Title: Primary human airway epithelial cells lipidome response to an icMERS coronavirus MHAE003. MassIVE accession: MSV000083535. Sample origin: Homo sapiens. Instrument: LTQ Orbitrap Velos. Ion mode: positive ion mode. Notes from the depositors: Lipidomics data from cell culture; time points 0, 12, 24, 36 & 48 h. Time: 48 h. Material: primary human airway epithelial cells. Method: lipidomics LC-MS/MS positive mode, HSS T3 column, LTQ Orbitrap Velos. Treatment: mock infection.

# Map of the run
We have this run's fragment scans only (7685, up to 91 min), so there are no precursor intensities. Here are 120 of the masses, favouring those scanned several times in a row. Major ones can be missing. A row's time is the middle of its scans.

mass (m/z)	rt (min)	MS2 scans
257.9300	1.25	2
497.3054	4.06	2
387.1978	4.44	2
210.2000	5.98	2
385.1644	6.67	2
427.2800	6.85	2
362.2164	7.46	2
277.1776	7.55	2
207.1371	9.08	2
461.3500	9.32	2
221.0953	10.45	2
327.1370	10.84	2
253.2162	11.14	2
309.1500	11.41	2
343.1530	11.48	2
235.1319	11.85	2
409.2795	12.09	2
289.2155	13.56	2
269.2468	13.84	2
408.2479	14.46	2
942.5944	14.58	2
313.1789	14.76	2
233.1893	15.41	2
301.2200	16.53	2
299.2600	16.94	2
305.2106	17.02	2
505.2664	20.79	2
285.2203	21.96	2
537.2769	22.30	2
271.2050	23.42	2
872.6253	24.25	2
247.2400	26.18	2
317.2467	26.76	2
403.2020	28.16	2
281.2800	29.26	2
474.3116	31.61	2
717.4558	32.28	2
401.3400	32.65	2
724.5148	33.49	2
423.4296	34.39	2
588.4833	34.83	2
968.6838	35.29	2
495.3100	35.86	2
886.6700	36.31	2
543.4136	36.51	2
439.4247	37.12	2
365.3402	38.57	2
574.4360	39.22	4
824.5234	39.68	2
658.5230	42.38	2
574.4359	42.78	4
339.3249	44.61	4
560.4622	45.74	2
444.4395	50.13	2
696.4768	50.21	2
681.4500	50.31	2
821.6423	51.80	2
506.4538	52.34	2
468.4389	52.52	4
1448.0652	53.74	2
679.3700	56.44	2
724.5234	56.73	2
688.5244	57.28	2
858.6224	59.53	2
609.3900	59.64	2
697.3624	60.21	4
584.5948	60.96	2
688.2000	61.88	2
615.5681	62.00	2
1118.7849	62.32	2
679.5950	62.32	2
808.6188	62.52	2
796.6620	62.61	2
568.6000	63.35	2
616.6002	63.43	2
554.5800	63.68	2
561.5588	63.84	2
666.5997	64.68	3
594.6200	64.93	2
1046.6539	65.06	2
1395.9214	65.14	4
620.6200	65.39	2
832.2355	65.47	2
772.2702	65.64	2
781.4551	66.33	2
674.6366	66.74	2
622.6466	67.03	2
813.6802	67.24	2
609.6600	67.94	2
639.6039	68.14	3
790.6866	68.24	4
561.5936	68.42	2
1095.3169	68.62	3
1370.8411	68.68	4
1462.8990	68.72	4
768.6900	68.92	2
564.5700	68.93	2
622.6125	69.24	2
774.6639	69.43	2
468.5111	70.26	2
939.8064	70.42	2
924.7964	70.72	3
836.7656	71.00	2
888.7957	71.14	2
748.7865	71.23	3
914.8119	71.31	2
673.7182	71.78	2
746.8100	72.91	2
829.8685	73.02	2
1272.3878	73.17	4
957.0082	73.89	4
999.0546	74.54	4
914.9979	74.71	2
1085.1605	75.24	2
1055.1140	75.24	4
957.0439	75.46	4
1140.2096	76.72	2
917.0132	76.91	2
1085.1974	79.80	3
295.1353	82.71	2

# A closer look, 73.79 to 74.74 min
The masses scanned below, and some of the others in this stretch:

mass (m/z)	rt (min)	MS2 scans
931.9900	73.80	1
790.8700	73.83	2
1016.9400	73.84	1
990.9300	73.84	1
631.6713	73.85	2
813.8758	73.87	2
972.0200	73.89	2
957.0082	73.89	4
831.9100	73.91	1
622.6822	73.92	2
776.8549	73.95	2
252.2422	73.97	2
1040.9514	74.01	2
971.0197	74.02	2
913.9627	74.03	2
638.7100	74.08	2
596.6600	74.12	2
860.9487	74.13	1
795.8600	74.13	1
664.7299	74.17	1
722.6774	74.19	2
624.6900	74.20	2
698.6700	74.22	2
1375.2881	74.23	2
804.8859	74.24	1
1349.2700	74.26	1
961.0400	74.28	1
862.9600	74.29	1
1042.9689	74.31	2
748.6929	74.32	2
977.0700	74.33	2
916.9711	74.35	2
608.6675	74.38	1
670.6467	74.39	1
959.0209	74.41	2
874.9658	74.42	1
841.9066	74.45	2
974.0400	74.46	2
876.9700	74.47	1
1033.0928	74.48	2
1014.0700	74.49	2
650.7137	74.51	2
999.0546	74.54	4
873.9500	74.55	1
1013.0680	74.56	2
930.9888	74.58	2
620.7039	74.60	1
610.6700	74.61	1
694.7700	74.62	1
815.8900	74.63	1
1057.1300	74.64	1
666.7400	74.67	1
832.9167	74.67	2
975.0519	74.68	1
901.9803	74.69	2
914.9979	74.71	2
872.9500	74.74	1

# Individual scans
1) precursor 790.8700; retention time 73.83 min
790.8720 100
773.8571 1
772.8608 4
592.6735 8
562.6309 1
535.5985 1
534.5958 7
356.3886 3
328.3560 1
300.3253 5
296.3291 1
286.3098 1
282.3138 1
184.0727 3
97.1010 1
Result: Neutral losses: H2O to 772.8608. Fragments with one fitting formula: 97.1010 C7H13+.

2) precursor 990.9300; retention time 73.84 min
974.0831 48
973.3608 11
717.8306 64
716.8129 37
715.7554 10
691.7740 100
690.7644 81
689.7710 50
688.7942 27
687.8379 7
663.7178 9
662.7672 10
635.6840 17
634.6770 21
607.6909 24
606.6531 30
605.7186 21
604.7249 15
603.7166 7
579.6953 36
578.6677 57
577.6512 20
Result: Best ion formula, uncertain: C63H122NO6+. What was isolated is the M+2 isotope of that ion.

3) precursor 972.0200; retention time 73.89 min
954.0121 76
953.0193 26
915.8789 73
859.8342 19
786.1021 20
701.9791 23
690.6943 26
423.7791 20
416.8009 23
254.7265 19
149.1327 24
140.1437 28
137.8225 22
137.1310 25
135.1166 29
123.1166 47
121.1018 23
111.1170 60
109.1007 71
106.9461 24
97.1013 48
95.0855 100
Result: Neutral losses: H2O to 954.0121. Fragments with one fitting formula: 149.1327 C11H17+, 140.1437 C9H18N+, 135.1166 C10H15+, 123.1166 C9H15+, 121.1018 C9H13+, 111.1170 C8H15+, 109.1007 C8H13+, 97.1013 C7H13+, 95.0855 C7H11+.

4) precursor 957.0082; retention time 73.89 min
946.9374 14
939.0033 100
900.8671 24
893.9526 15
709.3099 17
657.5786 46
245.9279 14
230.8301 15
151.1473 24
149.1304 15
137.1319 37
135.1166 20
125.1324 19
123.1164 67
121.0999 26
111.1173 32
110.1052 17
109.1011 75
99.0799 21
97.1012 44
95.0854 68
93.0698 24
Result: Neutral losses: H2O to 939.0033. Fragments with one fitting formula: 151.1473 C11H19+, 137.1319 C10H17+, 135.1166 C10H15+, 125.1324 C9H17+, 123.1164 C9H15+, 111.1173 C8H15+, 109.1011 C8H13+, 97.1012 C7H13+, 95.0854 C7H11+, 93.0698 C7H9+.

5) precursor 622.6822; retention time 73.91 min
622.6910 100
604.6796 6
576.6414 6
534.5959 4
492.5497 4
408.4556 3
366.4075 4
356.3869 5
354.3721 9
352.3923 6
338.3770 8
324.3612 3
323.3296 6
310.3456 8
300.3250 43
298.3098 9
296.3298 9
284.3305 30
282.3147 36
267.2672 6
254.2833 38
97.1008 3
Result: Neutral losses: C2H6O to 576.6414. Tentative formulas, best first: C42H88NO+, score 0.74. If C42H88NO+: fragment formulas: 576.6414 C40H82N+, 534.5959 C37H76N+, 492.5497 C34H70N+, 408.4556 C28H58N+, 366.4075 C25H52N+, 356.3869 C23H50NO+, 354.3721 C23H48NO+, 352.3923 C24H50N+, 338.3770 C23H48N+, 324.3612 C22H46N+, 323.3296 C22H43O+, 310.3456 C21H44N+, 300.3250 C19H42NO+, 298.3098 C19H40NO+, 296.3298 C20H42N+, 284.3305 C19H42N+, 282.3147 C19H40N+, 267.2672 C18H35O+, 254.2833 C17H36N+, 97.1008 C7H13+.

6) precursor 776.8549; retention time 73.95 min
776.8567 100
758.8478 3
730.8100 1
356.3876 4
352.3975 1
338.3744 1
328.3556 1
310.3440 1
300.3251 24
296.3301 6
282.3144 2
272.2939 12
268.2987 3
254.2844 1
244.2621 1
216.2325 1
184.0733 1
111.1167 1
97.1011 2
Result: Neutral losses: H2O to 758.8478. Fragments with one fitting formula: 97.1011 C7H13+.

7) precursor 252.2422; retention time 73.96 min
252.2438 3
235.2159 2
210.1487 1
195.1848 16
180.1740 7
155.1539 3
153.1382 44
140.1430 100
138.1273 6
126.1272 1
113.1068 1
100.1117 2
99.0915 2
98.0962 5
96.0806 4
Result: Ion C15H30N3+, likely [M+H]+ of C15H29N3; structure open. Confidence 0.98.
Peak assignments: 252.2438 = C15H30N3+ precursor | 195.1848 = C12H23N2+ | 180.1740 = C12H22N+ | 153.1382 = C9H17N2+ | 140.1430 = C9H18N+ | 138.1273 = C9H16N+ | 98.0962 = C6H12N+ | 96.0806 = C6H10N+

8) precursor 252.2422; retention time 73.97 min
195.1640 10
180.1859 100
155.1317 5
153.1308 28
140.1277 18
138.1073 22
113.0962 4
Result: Ion C15H30N3+, likely [M+H]+ of C15H29N3; structure open. A better scan would help confirm this. Confidence 0.91.

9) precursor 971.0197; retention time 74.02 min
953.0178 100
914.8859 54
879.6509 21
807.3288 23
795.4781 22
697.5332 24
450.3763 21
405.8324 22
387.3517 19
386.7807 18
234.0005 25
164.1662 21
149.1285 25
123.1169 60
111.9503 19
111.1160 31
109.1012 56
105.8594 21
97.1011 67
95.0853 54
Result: Fragments with one fitting formula: 123.1169 C9H15+, 111.1160 C8H15+, 109.1012 C8H13+, 97.1011 C7H13+, 95.0853 C7H11+.

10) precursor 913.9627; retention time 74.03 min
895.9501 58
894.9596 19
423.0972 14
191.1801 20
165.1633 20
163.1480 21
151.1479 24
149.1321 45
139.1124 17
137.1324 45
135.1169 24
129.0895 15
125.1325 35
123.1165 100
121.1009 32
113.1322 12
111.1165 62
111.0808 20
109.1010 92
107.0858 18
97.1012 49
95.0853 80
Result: Neutral losses: H2O to 895.9501. Fragments with one fitting formula: 165.1633 C12H21+, 163.1480 C12H19+, 151.1479 C11H19+, 149.1321 C11H17+, 139.1124 C9H15O+, 137.1324 C10H17+, 135.1169 C10H15+, 125.1325 C9H17+, 123.1165 C9H15+, 121.1009 C9H13+, 113.1322 C8H17+, 111.1165 C8H15+, 111.0808 C7H11O+, 109.1010 C8H13+, 107.0858 C8H11+, 97.1012 C7H13+, 95.0853 C7H11+.

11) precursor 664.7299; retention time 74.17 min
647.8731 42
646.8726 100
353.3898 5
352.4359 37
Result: Reads as inorganic or metal-containing ion. Confidence 0.80.

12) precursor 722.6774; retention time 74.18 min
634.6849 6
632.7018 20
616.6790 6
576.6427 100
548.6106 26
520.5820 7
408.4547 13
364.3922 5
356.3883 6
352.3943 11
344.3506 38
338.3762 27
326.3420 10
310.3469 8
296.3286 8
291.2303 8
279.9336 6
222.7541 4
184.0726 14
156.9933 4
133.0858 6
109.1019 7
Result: Tentative formulas, best first: C49H88NO2+, score 0.77. Top candidate: [M+NH4]+ of C49H84O2. If C49H88NO2+: fragments: 576.6427 C40H82N+, 548.6106 C38H78N+, 520.5820 C36H74N+, 408.4547 C28H58N+, 364.3922 C25H50N+, 356.3883 C23H50NO+, 352.3943 C24H50N+, 344.3506 C21H46NO2+, 338.3762 C23H48N+, 326.3420 C21H44NO+, 310.3469 C21H44N+, 296.3286 C20H42N+, 291.2303 C19H31O2+, 109.1019 C8H13+.

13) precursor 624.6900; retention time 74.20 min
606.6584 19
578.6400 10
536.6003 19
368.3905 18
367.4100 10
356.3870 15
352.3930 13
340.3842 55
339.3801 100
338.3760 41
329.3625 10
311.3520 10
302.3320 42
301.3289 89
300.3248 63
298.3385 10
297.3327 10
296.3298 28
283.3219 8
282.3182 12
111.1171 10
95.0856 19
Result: Fragments with one fitting formula: 111.1171 C8H15+, 95.0856 C7H11+.

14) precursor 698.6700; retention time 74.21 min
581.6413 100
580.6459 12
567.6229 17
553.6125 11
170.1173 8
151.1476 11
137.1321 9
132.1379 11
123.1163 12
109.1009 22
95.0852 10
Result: Reads as inorganic or metal-containing ion. Confidence 0.80.

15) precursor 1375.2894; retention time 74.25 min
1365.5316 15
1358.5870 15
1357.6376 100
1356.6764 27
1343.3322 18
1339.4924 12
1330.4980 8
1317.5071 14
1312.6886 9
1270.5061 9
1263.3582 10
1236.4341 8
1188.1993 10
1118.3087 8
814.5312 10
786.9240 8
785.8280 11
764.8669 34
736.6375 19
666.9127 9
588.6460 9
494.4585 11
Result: Best ion formula, uncertain: C94H168NO4+. This ion alone may not settle the call.

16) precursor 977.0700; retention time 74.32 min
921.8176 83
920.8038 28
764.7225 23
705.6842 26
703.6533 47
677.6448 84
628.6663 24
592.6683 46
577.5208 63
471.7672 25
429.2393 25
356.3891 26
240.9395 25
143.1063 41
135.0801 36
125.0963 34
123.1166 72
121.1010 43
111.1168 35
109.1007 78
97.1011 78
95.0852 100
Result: Fragments with one fitting formula: 125.0963 C8H13O+, 123.1166 C9H15+, 121.1010 C9H13+, 111.1168 C8H15+, 109.1007 C8H13+, 97.1011 C7H13+, 95.0852 C7H11+.

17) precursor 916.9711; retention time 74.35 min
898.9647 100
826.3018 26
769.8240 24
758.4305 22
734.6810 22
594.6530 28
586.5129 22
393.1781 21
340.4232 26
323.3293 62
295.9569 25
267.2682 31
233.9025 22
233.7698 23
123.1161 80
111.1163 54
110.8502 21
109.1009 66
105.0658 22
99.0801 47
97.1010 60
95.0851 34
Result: Neutral losses: H2O to 898.9647. Fragments with one fitting formula: 123.1161 C9H15+, 111.1163 C8H15+, 109.1009 C8H13+, 97.1010 C7H13+, 95.0851 C7H11+.

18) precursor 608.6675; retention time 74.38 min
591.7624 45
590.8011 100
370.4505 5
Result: Best ion formula, uncertain: C41H86NO+.

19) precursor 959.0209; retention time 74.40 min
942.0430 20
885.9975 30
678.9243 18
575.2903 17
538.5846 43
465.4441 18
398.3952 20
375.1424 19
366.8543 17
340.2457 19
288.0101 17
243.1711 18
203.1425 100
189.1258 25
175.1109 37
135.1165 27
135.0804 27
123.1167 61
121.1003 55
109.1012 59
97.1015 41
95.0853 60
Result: Best ion formula, uncertain: C65H132NO2+.

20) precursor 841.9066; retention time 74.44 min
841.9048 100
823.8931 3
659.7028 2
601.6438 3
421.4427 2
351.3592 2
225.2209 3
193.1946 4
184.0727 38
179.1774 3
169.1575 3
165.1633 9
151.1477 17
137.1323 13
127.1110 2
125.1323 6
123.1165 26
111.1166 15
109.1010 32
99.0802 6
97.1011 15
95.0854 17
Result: Fragments with one fitting formula: 165.1633 C12H21+, 151.1477 C11H19+, 137.1323 C10H17+, 125.1323 C9H17+, 123.1165 C9H15+, 111.1166 C8H15+, 109.1010 C8H13+, 97.1011 C7H13+, 95.0854 C7H11+.

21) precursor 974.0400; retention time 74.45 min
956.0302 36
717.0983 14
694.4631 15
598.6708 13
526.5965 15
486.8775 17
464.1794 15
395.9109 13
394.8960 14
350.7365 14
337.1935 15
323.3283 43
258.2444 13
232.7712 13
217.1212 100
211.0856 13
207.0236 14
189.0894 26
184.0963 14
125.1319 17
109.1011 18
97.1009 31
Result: Neutral losses: H2O to 956.0302. Fragments with one fitting formula: 125.1319 C9H17+, 109.1011 C8H13+, 97.1009 C7H13+.

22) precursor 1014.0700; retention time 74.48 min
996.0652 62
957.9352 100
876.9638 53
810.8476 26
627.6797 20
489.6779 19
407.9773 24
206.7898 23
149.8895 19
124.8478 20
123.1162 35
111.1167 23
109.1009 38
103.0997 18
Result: Neutral losses: H2O to 996.0652. Fragments with one fitting formula: 123.1162 C9H15+, 111.1167 C8H15+, 109.1009 C8H13+.

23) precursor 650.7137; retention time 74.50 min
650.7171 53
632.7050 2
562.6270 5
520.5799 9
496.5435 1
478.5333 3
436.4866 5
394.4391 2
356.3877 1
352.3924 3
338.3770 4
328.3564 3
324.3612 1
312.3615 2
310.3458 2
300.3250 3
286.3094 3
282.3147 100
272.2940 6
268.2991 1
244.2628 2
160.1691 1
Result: Ion C44H92NO+, likely [M+H]+ of C44H91NO; structure open. Confidence 0.83.
Peak assignments: 650.7171 = C44H92NO+ precursor | 562.6270 = C39H80N+ | 520.5799 = C36H74N+ | 436.4866 = C30H62N+ | 338.3770 = C23H48N+ | 282.3147 = C19H40N+ | 272.2940 = C17H38NO+

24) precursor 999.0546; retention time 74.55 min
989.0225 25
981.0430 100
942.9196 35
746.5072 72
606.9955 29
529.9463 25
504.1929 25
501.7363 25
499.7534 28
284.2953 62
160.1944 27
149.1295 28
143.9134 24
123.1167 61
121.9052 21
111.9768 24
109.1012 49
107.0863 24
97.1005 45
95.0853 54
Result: Neutral losses: H2O to 981.0430. Fragments with one fitting formula: 123.1167 C9H15+, 109.1012 C8H13+, 107.0863 C8H11+, 97.1005 C7H13+, 95.0853 C7H11+.

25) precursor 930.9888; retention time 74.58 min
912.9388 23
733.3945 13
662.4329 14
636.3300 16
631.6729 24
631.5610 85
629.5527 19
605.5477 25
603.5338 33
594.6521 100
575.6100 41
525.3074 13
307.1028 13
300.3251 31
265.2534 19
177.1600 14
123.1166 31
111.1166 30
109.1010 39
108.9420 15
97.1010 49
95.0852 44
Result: Best ion formula, uncertain: C63H128NO2+. Confidence 0.58.
Peak assignments: 631.6729 = C44H87O+ | 594.6521 = C40H84NO+ | 575.6100 = C40H79O+ | 300.3251 = C19H42NO+ | 265.2534 = C18H33O+ | 123.1166 = C9H15+ | 111.1166 = C8H15+ | 109.1010 = C8H13+ | 97.1010 = C7H13+ | 95.0852 = C7H11+

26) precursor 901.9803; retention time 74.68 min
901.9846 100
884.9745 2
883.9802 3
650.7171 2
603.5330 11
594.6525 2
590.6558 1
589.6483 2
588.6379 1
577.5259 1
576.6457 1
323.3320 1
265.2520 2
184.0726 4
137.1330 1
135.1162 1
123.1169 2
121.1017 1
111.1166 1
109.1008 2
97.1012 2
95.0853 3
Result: Fragments with one fitting formula: 137.1330 C10H17+, 135.1162 C10H15+, 123.1169 C9H15+, 121.1017 C9H13+, 111.1166 C8H15+, 109.1008 C8H13+, 97.1012 C7H13+, 95.0853 C7H11+.

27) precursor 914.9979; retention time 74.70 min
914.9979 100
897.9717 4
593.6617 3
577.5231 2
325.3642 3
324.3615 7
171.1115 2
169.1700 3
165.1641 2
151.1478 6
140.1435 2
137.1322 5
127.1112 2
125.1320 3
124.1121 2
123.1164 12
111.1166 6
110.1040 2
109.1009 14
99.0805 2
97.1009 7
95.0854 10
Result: Neutral losses: NH3 to 897.9717. Fragments with one fitting formula: 169.1700 C10H21N2+, 165.1641 C12H21+, 151.1478 C11H19+, 140.1435 C9H18N+, 137.1322 C10H17+, 125.1320 C9H17+, 124.1121 C8H14N+, 123.1164 C9H15+, 111.1166 C8H15+, 109.1009 C8H13+, 99.0805 C6H11O+, 97.1009 C7H13+, 95.0854 C7H11+.

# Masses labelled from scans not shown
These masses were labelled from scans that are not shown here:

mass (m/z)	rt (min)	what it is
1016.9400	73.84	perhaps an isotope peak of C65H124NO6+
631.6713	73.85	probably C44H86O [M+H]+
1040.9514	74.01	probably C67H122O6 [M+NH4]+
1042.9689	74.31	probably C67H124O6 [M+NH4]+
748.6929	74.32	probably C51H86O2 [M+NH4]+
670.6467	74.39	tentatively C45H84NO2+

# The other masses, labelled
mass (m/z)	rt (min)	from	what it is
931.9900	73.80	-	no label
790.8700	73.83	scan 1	no label
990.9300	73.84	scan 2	perhaps an isotope peak of C63H122NO6+
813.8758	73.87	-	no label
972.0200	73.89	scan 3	no label
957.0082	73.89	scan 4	no label
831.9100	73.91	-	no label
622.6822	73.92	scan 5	no label
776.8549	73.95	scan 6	no label
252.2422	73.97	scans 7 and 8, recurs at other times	probably C15H29N3 [M+H]+ (perhaps background, or a peak's tail)
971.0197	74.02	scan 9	no label
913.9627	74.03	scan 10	no label
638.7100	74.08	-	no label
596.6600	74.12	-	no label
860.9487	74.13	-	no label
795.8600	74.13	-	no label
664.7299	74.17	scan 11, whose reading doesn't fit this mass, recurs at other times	no label (perhaps background, or a peak's tail)
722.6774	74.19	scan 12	no label
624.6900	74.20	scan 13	no label
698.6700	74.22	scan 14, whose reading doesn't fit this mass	no label
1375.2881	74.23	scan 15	tentatively C94H168NO4+
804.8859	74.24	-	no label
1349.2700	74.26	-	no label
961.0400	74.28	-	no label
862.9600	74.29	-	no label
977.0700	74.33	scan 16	no label
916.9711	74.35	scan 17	no label
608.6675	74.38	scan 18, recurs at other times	tentatively C41H86NO+ (perhaps background, or a peak's tail)
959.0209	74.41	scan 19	tentatively C65H132NO2+
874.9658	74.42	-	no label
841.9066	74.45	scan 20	no label
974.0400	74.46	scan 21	no label
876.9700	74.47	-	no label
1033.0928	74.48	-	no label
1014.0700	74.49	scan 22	no label
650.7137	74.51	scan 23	probably C44H91NO [M+H]+
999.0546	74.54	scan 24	no label
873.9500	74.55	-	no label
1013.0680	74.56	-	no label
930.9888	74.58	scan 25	tentatively C63H128NO2+
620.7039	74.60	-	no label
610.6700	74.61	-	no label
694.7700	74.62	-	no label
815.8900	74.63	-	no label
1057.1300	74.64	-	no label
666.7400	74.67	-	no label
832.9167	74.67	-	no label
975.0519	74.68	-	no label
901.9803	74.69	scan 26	no label
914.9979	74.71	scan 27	no label
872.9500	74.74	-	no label